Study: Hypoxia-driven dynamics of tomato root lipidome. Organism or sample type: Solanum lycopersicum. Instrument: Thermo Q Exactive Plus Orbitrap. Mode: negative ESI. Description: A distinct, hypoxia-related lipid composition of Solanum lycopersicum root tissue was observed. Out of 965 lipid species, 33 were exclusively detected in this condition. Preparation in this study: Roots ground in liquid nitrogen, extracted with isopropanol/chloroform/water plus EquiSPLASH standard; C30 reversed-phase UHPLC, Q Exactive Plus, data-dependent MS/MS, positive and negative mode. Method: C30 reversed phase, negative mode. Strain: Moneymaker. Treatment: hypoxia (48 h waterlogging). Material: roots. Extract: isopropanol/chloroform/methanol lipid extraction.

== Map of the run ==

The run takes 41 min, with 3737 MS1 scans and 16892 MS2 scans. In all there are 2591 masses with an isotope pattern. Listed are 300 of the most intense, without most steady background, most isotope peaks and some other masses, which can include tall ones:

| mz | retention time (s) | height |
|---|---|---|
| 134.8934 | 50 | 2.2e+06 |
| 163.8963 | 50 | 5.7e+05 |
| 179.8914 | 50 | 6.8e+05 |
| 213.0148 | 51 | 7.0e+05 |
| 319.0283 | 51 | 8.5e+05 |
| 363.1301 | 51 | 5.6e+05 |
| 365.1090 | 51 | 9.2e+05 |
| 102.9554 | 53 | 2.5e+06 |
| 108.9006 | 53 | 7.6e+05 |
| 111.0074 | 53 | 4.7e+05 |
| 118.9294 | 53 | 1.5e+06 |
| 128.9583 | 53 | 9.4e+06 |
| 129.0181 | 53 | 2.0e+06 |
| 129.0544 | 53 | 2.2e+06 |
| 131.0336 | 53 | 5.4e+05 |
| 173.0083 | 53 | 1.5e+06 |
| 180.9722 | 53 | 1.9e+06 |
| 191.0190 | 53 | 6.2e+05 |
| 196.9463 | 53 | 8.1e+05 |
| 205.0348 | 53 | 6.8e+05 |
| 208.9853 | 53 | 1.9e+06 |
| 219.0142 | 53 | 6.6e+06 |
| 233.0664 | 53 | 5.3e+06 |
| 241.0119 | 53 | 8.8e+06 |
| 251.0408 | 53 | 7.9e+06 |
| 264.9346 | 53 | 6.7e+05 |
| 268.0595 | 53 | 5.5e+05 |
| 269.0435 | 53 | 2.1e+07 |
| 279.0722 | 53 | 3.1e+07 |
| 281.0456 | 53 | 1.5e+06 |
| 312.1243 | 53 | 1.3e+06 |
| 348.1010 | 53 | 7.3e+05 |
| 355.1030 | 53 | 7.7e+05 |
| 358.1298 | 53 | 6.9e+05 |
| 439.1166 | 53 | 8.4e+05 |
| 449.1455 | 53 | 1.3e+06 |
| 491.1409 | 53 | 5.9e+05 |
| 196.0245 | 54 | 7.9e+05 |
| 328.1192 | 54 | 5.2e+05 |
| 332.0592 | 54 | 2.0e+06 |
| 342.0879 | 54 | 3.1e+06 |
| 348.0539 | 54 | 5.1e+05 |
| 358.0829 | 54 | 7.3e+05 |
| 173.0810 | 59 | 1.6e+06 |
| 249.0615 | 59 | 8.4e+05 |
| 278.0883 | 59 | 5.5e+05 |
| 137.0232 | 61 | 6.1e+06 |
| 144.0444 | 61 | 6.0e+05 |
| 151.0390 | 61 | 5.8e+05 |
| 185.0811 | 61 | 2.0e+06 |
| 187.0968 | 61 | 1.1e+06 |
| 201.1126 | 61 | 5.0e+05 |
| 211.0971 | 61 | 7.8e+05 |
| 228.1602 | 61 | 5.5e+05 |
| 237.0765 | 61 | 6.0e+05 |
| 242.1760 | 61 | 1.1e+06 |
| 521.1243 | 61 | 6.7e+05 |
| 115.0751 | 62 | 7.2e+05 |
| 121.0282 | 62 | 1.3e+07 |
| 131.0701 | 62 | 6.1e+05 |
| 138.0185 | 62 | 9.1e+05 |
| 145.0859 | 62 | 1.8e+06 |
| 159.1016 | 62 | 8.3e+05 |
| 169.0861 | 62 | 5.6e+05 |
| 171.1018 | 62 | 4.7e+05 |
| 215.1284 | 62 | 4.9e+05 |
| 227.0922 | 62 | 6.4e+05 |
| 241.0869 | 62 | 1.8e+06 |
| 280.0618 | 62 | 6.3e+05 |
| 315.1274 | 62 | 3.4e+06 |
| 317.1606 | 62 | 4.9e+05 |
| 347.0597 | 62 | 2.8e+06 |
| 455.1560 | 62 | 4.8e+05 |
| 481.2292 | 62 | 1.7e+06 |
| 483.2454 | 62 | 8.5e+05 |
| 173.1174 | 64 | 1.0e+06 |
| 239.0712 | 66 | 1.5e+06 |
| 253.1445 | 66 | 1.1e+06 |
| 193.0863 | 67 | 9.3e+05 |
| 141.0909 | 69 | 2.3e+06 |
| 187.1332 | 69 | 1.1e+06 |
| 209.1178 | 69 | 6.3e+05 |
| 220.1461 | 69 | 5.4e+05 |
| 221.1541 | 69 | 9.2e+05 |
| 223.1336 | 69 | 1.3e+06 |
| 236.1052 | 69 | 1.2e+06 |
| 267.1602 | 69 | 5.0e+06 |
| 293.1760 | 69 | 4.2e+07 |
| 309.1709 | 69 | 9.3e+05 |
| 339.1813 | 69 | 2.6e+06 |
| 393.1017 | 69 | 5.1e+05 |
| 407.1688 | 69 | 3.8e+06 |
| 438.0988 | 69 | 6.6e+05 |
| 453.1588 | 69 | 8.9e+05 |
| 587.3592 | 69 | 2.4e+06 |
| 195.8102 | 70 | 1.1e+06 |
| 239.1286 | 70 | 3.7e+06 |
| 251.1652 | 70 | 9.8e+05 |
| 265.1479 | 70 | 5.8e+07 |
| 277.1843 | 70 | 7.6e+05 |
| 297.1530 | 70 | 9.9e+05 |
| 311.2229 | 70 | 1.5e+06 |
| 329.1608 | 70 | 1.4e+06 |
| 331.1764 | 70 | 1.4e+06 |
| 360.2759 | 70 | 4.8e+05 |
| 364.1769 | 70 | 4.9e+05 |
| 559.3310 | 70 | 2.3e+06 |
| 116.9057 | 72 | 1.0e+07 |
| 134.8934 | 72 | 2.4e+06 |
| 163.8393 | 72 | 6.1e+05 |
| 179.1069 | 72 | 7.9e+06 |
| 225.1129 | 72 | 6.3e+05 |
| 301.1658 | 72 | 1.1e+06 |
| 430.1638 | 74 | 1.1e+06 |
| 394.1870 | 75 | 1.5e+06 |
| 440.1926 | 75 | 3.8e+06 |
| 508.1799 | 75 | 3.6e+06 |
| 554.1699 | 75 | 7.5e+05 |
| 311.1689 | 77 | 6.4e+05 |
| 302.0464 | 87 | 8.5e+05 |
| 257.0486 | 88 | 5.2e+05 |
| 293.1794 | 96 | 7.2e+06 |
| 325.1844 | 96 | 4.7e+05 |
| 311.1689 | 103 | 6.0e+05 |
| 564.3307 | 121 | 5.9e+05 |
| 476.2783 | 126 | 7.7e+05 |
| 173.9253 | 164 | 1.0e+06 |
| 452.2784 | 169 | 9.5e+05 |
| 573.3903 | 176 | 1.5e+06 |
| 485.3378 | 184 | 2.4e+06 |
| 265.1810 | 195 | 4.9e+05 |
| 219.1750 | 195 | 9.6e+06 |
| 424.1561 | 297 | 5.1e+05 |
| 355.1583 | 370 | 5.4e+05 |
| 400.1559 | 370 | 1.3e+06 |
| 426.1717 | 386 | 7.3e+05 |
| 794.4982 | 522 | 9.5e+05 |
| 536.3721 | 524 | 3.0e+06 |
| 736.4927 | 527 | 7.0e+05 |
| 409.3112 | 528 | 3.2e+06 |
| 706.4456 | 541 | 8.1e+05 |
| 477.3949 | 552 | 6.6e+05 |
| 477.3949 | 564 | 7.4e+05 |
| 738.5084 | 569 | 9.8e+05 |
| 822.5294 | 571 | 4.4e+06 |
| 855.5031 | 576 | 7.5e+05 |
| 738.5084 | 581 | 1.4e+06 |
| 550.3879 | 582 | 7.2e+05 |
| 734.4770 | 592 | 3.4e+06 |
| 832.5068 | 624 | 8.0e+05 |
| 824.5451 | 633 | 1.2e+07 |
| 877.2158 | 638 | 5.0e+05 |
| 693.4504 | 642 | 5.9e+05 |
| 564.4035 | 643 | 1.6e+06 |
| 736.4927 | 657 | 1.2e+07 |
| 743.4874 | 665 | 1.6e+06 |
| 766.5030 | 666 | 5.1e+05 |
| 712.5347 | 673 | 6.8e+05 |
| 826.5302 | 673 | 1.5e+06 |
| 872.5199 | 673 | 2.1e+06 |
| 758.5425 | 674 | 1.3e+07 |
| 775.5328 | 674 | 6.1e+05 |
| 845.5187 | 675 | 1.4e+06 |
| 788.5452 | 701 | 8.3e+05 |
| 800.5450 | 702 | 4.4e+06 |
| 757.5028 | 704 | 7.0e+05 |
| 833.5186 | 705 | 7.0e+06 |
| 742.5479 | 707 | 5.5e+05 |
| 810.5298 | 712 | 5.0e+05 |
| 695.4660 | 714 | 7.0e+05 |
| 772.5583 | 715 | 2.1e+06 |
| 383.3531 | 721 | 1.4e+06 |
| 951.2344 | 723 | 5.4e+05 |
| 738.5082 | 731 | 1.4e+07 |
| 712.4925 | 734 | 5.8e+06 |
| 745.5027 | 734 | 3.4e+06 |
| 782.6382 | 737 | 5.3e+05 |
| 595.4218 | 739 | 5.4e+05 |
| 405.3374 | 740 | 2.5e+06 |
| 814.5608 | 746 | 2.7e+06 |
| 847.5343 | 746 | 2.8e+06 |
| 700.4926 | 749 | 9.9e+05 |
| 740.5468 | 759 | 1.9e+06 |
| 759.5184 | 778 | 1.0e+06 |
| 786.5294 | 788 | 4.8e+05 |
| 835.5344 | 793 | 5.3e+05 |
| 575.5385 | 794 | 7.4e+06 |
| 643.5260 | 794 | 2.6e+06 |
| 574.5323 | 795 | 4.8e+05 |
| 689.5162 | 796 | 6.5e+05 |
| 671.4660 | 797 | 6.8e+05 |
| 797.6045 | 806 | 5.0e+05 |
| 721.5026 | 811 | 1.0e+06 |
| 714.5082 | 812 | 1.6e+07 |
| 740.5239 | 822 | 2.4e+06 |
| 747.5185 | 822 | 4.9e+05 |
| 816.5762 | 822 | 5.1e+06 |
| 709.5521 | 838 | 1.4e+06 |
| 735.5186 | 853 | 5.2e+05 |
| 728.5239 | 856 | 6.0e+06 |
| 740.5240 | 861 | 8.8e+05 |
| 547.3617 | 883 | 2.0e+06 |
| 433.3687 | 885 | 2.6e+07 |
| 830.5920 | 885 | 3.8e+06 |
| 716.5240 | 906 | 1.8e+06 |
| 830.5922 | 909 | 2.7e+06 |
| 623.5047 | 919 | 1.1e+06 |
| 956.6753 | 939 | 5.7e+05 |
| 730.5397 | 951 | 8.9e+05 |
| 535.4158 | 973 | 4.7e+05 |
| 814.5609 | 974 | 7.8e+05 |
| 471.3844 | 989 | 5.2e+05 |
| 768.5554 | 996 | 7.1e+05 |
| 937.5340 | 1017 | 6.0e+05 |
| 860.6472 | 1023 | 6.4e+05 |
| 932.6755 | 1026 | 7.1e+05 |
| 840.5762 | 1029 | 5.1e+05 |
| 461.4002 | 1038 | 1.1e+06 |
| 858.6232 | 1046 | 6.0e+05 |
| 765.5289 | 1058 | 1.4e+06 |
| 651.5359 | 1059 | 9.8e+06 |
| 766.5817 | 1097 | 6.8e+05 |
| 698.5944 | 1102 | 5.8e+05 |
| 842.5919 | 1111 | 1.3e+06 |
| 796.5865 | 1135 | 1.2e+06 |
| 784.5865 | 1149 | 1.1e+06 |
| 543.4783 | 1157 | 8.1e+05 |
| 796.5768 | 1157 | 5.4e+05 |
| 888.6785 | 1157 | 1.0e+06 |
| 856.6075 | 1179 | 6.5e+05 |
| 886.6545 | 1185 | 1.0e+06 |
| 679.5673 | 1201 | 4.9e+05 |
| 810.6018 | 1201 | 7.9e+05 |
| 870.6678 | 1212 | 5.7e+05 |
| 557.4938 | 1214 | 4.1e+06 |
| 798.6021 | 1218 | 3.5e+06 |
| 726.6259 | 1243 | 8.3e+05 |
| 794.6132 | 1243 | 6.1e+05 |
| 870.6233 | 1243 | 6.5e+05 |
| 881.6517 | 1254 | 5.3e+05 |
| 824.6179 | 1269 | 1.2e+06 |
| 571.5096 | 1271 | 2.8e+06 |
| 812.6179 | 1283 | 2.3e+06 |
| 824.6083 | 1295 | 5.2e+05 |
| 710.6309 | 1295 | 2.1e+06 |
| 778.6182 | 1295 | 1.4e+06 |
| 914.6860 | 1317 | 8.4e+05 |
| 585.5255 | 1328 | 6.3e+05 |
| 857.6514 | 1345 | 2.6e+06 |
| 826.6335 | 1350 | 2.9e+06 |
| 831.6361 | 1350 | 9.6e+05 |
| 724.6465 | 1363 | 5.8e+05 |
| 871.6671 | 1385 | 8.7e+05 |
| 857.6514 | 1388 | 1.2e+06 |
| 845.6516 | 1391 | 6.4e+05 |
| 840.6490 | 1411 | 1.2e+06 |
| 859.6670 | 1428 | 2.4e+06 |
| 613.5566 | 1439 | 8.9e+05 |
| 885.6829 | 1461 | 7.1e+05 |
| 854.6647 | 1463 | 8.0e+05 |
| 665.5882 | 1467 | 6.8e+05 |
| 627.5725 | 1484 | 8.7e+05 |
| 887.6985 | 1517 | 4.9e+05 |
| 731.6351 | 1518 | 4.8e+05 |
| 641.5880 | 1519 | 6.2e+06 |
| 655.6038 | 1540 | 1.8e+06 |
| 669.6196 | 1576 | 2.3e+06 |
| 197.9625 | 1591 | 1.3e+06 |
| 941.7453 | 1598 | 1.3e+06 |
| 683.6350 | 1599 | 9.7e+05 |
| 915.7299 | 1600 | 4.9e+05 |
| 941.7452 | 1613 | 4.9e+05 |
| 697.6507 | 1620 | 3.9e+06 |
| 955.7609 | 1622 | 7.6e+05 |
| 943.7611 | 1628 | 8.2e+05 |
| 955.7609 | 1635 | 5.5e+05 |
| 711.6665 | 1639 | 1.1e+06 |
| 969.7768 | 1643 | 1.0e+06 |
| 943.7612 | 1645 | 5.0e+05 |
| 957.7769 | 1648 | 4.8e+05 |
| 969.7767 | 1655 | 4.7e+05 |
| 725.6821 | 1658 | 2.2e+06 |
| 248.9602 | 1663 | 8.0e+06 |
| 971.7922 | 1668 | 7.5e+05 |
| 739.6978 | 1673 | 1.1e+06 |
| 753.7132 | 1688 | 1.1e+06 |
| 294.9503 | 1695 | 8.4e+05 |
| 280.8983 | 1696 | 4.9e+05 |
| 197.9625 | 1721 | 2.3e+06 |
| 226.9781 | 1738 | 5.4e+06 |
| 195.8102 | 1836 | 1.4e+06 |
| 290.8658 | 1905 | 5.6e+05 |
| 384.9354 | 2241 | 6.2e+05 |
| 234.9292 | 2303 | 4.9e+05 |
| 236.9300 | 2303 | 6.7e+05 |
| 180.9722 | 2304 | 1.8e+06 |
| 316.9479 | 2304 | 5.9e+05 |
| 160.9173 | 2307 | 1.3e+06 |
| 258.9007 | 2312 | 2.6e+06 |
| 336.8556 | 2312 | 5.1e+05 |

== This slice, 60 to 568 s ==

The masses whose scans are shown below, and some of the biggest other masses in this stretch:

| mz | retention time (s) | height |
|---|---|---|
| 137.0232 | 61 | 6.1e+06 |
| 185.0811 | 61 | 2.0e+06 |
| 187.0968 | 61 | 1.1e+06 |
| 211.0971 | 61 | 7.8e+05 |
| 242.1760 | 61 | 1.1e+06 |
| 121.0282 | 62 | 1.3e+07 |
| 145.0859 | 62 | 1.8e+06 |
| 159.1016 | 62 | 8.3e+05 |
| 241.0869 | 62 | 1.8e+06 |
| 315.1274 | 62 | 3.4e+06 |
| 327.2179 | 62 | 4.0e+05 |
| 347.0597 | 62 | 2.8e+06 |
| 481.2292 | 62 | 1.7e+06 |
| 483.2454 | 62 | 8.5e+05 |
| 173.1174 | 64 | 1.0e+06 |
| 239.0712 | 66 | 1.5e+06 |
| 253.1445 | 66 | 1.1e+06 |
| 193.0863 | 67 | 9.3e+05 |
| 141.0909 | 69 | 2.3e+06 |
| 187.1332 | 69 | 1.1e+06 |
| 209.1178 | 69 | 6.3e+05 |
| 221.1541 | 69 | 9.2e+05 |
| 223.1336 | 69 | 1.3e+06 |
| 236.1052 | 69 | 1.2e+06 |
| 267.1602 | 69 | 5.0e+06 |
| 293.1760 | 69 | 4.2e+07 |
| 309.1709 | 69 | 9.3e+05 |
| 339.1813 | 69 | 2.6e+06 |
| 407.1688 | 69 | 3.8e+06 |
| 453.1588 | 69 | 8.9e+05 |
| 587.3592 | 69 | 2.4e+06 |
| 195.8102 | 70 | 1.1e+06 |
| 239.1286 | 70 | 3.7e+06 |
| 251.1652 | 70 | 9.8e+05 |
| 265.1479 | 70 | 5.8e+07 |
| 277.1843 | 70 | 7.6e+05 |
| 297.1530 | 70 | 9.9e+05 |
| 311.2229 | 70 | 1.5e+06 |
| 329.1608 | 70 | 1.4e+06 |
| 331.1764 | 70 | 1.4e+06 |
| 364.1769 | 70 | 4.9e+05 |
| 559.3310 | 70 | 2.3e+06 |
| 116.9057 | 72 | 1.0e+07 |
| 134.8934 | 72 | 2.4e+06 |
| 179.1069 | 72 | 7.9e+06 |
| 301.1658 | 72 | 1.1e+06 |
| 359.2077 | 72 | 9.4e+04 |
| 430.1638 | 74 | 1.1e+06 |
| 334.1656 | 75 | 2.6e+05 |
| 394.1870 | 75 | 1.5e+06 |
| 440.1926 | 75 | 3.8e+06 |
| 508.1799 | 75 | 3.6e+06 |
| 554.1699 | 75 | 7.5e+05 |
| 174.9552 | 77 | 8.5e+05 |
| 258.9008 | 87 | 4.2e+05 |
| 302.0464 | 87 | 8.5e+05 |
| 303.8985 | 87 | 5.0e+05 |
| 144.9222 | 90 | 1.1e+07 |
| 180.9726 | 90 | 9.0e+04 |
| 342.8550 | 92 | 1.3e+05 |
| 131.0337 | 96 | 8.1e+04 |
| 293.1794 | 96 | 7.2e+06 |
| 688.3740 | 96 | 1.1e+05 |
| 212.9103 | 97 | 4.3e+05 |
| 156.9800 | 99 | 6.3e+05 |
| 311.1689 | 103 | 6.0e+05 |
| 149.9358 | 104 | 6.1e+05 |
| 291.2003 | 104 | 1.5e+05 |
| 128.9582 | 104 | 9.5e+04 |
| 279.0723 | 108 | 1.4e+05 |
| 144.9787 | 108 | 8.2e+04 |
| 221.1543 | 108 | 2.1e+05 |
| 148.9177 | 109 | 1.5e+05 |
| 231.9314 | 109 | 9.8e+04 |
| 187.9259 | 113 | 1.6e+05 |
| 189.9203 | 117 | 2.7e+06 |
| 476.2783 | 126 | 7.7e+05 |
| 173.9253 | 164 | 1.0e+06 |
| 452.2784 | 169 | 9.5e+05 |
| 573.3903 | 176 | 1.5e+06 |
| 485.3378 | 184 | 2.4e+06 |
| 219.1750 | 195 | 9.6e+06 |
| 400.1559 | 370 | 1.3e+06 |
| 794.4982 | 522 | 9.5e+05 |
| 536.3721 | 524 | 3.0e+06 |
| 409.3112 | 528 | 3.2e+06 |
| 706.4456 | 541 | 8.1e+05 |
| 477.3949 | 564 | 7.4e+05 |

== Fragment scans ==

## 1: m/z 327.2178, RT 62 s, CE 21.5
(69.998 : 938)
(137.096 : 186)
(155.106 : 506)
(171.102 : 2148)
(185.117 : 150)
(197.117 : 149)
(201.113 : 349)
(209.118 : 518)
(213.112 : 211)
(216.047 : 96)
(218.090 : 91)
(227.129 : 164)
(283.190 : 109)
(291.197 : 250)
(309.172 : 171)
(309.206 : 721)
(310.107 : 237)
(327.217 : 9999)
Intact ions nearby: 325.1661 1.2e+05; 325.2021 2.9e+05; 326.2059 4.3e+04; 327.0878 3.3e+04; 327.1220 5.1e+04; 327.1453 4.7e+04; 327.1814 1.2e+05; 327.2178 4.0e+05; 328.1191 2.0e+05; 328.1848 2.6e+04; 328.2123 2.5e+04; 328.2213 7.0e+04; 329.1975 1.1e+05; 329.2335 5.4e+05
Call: Ion formula C18H31O5-; adduct and structure open. (p = 1.00).
Assigned peaks:
171.102 = C9H15O3-
185.117 = C10H17O3-
197.117 = C11H17O3-
201.113 = C10H17O4-
209.118 = C12H17O3-
213.112 = C11H17O4-
227.129 = C12H19O4-
291.197 = C18H27O3- loss of 2 H2O
327.217 = C18H31O5- precursor

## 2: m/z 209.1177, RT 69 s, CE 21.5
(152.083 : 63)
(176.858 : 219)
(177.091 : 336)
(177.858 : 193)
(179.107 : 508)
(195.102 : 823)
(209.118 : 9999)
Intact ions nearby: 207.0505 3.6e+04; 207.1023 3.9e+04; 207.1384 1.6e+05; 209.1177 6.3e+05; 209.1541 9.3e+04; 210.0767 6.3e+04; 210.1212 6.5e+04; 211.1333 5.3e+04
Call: Ion formula C12H17O3-; adduct and structure open. May be an in-source fragment. (p = 0.91).
Assigned peaks:
177.091 = C11H13O2- loss of CH4O
179.107 = C11H15O2- loss of CH2O
195.102 = C11H15O3- loss of CH2
209.118 = C12H17O3- precursor

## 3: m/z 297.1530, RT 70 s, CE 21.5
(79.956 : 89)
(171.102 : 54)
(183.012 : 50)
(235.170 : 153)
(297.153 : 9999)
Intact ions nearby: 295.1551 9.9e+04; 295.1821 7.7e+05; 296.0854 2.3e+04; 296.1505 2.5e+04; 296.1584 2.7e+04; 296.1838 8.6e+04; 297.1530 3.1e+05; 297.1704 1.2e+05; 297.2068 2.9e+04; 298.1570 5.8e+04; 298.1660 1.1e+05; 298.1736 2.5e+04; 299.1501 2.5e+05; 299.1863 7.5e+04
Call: C16H25O3S-; most likely C16H26O3S as [M-H]-. No structure assigned. (p = 0.95).
Candidates for C16H26O3S [M-H]-, with the chance of each:
4-decylbenzenesulfonic acid, CCCCCCCCCCc1ccc(S(=O)(=O)O)cc1 0.12
2-decylbenzenesulfonic acid, CCCCCCCCCCc1ccccc1S(=O)(=O)O 0.10
none of these 0.78
Assigned peaks:
171.102 = C9H15O3-
183.012 = C8H7O3S-
235.170 = C15H23O2- loss of CH2OS
297.153 = C16H25O3S- precursor

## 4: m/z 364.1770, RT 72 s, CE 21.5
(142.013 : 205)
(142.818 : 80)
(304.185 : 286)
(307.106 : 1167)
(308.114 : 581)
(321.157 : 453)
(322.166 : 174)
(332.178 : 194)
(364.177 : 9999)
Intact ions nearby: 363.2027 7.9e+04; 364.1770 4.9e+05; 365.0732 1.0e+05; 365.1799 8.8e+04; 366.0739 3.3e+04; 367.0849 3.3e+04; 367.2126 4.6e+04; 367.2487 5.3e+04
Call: Level 4: C19H27NO6 | [M-H]-.
Assigned peaks:
307.106 = C15H17NO6-•
308.114 = C15H18NO6- loss of C4H8
321.157 = C17H23NO5-•
322.166 = C17H24NO5- loss of C2H2O
364.177 = C19H26NO6- precursor

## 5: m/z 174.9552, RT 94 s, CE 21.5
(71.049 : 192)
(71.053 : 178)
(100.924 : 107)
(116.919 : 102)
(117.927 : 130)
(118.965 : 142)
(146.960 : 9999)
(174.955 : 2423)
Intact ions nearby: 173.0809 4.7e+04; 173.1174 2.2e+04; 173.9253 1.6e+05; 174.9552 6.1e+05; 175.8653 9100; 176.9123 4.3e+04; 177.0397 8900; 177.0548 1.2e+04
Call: Reads as inorganic or metal-containing ion. (p = 0.80)

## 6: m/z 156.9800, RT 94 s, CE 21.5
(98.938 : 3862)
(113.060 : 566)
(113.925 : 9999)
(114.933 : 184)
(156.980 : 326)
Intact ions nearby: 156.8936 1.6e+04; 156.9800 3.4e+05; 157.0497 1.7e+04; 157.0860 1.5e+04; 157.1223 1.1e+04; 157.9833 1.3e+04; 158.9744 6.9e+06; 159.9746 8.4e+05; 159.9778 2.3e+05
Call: Reads as inorganic or metal-containing ion. (p = 0.80)

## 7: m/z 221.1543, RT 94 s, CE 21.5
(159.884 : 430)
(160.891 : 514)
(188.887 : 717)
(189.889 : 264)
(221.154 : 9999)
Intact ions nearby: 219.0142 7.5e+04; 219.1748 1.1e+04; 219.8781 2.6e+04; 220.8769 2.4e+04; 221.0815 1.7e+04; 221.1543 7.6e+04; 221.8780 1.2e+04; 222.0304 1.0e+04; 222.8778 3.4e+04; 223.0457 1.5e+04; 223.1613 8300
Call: Ion formula C14H21O2-; adduct and structure open. May be an in-source fragment.

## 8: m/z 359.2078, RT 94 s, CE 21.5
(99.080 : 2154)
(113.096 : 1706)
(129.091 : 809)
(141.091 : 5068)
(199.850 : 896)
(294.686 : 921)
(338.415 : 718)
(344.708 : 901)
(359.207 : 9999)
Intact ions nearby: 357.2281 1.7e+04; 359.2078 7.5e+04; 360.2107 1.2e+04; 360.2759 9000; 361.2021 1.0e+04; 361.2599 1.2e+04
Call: Ion formula probably C18H31O7-. This scan alone may not settle the call.

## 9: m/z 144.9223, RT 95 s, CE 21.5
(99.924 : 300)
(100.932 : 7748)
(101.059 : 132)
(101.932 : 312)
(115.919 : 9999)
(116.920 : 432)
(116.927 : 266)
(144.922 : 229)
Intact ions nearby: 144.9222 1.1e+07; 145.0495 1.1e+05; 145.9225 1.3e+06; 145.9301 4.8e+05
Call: Reads as inorganic or metal-containing ion. (p = 0.80)

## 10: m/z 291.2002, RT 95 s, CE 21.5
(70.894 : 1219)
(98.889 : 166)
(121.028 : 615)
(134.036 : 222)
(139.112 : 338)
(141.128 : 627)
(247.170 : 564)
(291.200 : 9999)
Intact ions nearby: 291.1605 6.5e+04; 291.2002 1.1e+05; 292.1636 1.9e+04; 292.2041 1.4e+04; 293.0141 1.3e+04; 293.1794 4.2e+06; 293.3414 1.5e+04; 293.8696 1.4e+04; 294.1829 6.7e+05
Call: Ion formula C15H31O3S-; adduct and structure open. This scan alone may not settle the call.

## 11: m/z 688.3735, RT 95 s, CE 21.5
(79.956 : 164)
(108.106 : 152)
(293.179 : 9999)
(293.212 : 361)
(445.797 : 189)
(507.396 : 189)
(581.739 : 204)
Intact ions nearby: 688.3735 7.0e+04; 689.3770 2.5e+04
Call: Formula candidates: C36H55N3O8P-, score 0.08.

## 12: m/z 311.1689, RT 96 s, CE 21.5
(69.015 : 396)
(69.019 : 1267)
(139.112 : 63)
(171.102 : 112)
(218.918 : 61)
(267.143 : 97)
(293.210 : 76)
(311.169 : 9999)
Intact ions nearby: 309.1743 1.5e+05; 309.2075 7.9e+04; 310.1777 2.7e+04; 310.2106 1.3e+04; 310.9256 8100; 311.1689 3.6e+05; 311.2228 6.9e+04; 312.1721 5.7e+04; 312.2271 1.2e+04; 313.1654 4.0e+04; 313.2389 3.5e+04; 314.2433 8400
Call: Ion formula probably C17H27O3S-. This scan alone may not settle the call.

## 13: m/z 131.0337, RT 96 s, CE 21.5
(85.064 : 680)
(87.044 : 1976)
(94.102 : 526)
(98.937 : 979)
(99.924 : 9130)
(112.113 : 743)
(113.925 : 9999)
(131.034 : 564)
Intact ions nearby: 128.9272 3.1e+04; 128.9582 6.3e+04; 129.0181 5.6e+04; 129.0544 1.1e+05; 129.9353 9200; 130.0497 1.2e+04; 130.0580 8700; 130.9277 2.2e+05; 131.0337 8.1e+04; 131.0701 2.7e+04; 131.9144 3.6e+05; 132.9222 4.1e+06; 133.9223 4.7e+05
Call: Unknown. The spectrum may be mixed.

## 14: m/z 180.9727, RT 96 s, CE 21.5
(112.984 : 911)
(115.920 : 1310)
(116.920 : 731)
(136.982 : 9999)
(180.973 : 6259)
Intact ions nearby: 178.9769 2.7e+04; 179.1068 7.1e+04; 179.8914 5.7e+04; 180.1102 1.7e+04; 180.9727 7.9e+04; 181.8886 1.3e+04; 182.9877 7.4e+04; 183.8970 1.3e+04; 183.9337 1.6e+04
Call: Reads as inorganic or metal-containing ion. (p = 0.80)

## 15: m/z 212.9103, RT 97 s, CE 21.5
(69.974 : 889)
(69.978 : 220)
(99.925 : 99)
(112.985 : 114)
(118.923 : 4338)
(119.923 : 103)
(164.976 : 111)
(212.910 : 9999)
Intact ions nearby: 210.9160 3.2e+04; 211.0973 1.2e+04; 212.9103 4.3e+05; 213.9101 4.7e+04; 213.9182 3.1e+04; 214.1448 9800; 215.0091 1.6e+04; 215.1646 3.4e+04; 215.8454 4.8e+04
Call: Reads as inorganic or metal-containing ion. (p = 0.80)

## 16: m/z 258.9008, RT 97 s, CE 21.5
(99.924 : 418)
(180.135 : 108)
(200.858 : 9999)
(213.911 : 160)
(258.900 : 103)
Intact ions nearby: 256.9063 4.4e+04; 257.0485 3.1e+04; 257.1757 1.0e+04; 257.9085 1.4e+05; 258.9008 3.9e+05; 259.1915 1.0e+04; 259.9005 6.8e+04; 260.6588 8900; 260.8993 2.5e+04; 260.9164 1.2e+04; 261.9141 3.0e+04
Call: Reads as inorganic or metal-containing ion. This scan alone may not settle the call. (p = 0.78)

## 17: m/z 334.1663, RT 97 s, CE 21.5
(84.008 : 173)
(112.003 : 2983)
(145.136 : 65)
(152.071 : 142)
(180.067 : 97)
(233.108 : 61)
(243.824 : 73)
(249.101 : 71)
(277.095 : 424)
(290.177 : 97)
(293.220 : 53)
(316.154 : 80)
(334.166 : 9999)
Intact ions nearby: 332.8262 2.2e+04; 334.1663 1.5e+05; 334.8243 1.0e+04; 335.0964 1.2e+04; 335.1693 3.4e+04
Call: Ion formula probably C18H24NO5-.

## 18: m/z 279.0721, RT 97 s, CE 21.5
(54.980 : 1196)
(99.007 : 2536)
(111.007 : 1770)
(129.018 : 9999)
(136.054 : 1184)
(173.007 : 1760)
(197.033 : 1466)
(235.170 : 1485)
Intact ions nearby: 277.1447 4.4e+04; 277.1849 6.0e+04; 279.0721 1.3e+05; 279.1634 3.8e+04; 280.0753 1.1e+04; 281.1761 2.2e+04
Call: Ion formula probably C10H15O9-. This scan alone may not settle the call.

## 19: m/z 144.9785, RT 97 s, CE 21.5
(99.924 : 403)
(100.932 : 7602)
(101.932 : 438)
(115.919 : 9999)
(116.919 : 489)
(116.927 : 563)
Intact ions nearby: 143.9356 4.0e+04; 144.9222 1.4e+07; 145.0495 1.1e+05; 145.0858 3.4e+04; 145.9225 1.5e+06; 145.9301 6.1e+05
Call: Reads as inorganic or metal-containing ion. (p = 0.80) The spectrum may be mixed.

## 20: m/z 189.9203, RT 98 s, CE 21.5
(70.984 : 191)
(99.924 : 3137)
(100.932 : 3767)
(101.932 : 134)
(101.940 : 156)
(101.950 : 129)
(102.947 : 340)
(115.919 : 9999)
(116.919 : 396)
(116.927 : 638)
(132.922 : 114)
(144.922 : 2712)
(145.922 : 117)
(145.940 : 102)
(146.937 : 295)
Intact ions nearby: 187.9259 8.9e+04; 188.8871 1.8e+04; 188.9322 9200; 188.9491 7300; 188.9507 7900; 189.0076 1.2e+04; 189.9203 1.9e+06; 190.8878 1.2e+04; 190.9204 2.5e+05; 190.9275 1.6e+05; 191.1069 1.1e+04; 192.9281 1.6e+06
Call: Reads as inorganic or metal-containing ion. (p = 0.80)

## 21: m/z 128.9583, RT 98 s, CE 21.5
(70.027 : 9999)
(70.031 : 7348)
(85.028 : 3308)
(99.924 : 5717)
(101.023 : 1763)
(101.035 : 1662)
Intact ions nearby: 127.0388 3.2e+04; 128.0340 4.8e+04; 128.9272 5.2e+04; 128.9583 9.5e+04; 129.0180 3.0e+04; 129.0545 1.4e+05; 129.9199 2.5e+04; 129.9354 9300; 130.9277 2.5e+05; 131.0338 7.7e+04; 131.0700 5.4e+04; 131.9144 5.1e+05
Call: Reads as inorganic or metal-containing ion. This scan alone may not settle the call. (p = 0.78) The spectrum may be mixed.

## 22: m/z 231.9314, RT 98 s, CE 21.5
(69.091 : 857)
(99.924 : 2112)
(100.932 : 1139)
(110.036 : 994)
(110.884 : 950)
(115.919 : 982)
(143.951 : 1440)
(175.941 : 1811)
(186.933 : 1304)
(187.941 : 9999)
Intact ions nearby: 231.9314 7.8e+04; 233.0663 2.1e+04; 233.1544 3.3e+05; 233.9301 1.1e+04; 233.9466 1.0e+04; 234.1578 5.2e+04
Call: Reads as inorganic or metal-containing ion. (p = 0.80)

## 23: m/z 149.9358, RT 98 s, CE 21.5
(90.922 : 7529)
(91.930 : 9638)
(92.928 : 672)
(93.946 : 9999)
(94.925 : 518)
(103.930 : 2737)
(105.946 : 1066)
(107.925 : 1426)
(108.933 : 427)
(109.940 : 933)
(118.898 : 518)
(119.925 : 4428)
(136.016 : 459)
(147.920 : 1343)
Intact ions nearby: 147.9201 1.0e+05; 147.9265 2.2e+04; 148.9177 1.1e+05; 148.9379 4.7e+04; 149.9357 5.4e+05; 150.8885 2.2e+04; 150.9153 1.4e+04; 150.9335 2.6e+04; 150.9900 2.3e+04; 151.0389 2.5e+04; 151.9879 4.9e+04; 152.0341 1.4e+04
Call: Reads as inorganic or metal-containing ion. (p = 0.80)

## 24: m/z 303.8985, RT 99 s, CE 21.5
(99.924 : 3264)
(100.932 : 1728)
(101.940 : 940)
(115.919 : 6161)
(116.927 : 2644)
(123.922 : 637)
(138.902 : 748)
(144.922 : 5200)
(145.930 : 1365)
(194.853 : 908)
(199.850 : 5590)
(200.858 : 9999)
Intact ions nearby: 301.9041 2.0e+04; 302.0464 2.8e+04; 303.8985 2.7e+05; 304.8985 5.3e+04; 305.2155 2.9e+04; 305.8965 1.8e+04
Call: Reads as inorganic or metal-containing ion. (p = 0.80)

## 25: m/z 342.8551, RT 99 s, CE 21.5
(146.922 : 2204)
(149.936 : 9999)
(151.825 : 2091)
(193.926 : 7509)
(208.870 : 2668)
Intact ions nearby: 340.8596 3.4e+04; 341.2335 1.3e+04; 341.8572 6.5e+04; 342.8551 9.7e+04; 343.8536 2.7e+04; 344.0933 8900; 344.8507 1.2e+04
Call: Reads as inorganic or metal-containing ion. This scan alone may not settle the call. (p = 0.78)

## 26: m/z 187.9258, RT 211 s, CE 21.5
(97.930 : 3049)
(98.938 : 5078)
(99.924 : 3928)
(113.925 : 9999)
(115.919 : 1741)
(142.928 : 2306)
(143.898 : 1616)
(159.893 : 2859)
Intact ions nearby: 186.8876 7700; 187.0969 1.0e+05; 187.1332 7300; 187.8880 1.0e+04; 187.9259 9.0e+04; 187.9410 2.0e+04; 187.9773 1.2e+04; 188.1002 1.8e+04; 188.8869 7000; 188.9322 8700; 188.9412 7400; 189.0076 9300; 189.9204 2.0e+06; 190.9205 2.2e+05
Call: Reads as inorganic or metal-containing ion. (p = 0.80)

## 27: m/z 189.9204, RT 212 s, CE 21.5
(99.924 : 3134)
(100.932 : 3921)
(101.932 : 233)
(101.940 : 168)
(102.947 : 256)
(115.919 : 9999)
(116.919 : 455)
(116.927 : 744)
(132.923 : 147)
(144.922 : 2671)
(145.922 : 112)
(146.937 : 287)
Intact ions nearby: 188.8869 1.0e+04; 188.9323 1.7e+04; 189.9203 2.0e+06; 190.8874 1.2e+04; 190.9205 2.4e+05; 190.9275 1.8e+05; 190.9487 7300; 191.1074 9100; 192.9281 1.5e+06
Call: Reads as inorganic or metal-containing ion. (p = 0.80)

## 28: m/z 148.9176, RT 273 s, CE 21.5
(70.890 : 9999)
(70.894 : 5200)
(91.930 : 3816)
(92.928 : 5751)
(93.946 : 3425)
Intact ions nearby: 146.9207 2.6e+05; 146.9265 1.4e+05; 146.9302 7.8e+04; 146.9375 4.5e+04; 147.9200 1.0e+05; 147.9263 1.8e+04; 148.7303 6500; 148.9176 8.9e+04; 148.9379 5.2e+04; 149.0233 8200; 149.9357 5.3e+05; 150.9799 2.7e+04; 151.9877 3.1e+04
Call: Reads as inorganic or metal-containing ion. (p = 0.80)

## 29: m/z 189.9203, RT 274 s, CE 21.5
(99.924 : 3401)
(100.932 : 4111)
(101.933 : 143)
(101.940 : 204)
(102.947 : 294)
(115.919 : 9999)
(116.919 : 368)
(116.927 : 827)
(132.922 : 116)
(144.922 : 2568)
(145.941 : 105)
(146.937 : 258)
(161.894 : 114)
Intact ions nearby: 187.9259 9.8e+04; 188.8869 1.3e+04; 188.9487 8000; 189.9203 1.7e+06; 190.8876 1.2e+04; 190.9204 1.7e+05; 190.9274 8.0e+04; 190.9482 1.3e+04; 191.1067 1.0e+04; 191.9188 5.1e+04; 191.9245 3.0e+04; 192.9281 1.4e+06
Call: Reads as inorganic or metal-containing ion. (p = 0.80)

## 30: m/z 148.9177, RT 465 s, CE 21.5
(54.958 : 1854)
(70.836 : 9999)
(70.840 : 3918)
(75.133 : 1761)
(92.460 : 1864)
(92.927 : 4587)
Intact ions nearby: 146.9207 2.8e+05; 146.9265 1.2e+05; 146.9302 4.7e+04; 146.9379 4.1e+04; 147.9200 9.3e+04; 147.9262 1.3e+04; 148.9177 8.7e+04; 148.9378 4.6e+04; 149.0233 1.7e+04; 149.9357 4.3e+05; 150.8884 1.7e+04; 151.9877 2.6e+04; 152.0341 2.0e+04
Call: Reads as inorganic or metal-containing ion. This scan alone may not settle the call. (p = 0.78)

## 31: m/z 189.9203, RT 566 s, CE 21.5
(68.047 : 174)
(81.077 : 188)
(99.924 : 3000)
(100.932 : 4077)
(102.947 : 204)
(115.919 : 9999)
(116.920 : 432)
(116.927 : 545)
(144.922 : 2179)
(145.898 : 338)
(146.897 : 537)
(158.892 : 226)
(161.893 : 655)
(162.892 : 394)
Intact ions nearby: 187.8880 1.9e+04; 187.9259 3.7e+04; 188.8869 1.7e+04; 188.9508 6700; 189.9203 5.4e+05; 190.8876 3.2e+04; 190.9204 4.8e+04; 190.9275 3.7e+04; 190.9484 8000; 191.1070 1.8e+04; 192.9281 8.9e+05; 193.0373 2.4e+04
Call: Reads as inorganic or metal-containing ion. (p = 0.80)

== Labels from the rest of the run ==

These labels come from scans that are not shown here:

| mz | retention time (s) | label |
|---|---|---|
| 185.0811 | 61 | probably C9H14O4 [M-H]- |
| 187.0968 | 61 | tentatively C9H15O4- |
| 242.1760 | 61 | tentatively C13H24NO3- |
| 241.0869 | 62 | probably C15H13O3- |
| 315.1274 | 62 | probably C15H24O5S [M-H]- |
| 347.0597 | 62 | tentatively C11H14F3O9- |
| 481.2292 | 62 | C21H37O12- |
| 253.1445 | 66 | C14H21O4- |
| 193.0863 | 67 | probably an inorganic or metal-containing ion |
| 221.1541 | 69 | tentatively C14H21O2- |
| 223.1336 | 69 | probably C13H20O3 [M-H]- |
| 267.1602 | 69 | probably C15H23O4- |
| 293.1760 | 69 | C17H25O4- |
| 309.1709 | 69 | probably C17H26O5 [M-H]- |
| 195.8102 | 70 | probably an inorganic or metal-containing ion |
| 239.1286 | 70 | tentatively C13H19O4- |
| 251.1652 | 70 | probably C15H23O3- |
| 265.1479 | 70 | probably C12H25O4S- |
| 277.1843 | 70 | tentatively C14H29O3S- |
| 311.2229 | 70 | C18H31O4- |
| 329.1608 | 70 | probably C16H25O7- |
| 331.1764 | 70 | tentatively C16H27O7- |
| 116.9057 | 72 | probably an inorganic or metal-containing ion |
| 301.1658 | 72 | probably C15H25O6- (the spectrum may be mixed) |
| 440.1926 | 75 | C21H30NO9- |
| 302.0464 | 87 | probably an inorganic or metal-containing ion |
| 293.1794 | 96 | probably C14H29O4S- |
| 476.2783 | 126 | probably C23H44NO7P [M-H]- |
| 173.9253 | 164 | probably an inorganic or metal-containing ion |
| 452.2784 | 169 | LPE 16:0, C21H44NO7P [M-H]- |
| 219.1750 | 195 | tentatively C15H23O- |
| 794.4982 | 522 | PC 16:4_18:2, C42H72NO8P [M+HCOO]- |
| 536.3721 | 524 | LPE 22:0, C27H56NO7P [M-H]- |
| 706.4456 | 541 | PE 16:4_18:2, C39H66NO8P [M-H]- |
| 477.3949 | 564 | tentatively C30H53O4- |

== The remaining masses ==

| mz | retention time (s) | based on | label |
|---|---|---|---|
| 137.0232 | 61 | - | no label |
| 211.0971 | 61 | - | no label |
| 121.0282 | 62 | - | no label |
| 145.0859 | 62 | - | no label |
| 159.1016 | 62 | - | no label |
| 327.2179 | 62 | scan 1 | C18H31O5- |
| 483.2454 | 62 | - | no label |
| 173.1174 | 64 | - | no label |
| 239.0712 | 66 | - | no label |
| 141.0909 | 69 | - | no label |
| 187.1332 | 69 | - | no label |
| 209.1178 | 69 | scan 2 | probably C12H17O3- |
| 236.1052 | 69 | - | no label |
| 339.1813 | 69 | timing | probably [M+HCOO]- of the molecule that gives 293.1760 (C17H26O4) |
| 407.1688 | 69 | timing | probably [M+CF3COO]- of the molecule that gives 293.1760 (C17H26O4) |
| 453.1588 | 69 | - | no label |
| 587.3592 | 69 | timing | probably [2M-H]- of the molecule that gives 293.1760 (C17H26O4) |
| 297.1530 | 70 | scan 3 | probably C16H26O3S [M-H]- |
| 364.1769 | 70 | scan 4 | probably C19H27NO6 [M-H]- |
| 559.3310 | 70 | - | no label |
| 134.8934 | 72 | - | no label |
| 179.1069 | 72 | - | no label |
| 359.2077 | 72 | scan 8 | tentatively C18H31O7- |
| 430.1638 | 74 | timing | probably [M+Cl]- of the molecule that gives 440.1926 (C20H29NO7) |
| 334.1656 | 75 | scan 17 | tentatively C18H24NO5- |
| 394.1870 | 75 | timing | probably [M-H]- of the molecule that gives 440.1926 (C20H29NO7) |
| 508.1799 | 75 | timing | probably [M+HCOO+HCOONa]- of the molecule that gives 440.1926 (C20H29NO7) |
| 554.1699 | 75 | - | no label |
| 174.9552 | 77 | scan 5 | probably an inorganic or metal-containing ion |
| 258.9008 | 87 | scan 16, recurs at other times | probably an inorganic or metal-containing ion (perhaps background, or a peak's tail) |
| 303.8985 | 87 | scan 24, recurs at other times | probably an inorganic or metal-containing ion (perhaps background, or a peak's tail) |
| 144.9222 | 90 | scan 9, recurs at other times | probably an inorganic or metal-containing ion (perhaps background, or a peak's tail) |
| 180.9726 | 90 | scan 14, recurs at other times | probably an inorganic or metal-containing ion (perhaps background, or a peak's tail) |
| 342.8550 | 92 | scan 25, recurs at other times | probably an inorganic or metal-containing ion (perhaps background, or a peak's tail) |
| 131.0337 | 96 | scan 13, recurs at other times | no label (perhaps background, or a peak's tail) |
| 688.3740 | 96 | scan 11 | no label |
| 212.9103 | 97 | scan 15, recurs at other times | probably an inorganic or metal-containing ion (perhaps background, or a peak's tail) |
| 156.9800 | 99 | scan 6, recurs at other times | probably an inorganic or metal-containing ion (perhaps background, or a peak's tail) |
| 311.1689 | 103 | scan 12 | tentatively C17H27O3S- |
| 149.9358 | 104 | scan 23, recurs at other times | probably an inorganic or metal-containing ion (perhaps background, or a peak's tail) |
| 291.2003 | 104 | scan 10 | probably C15H31O3S- |
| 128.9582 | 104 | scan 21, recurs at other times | probably an inorganic or metal-containing ion (perhaps background, or a peak's tail) |
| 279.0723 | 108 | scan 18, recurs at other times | tentatively C10H15O9- (perhaps background, or a peak's tail) |
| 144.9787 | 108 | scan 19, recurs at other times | probably an inorganic or metal-containing ion (perhaps background, or a peak's tail) |
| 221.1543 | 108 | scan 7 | probably C14H21O2- |
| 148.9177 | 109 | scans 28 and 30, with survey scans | probably an isotope peak of 146.9207 |
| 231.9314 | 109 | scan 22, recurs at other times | probably an inorganic or metal-containing ion (perhaps background, or a peak's tail) |
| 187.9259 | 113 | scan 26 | probably an inorganic or metal-containing ion |
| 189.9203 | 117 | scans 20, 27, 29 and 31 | probably an inorganic or metal-containing ion |
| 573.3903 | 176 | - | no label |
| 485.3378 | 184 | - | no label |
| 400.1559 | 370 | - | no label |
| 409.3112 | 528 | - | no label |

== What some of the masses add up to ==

- At 69 s, 4 masses probably come from one molecule, C17H26O4: 293.1760 [M-H]-, 339.1813 [M+HCOO]-, 407.1688 [M+CF3COO]- and 587.3592 [2M-H]-.
- At 75 s, 4 masses probably come from one molecule, C20H29NO7: 440.1926 [M+HCOO]-, 394.1870 [M-H]-, 430.1638 [M+Cl]- and 508.1799 [M+HCOO+HCOONa]-.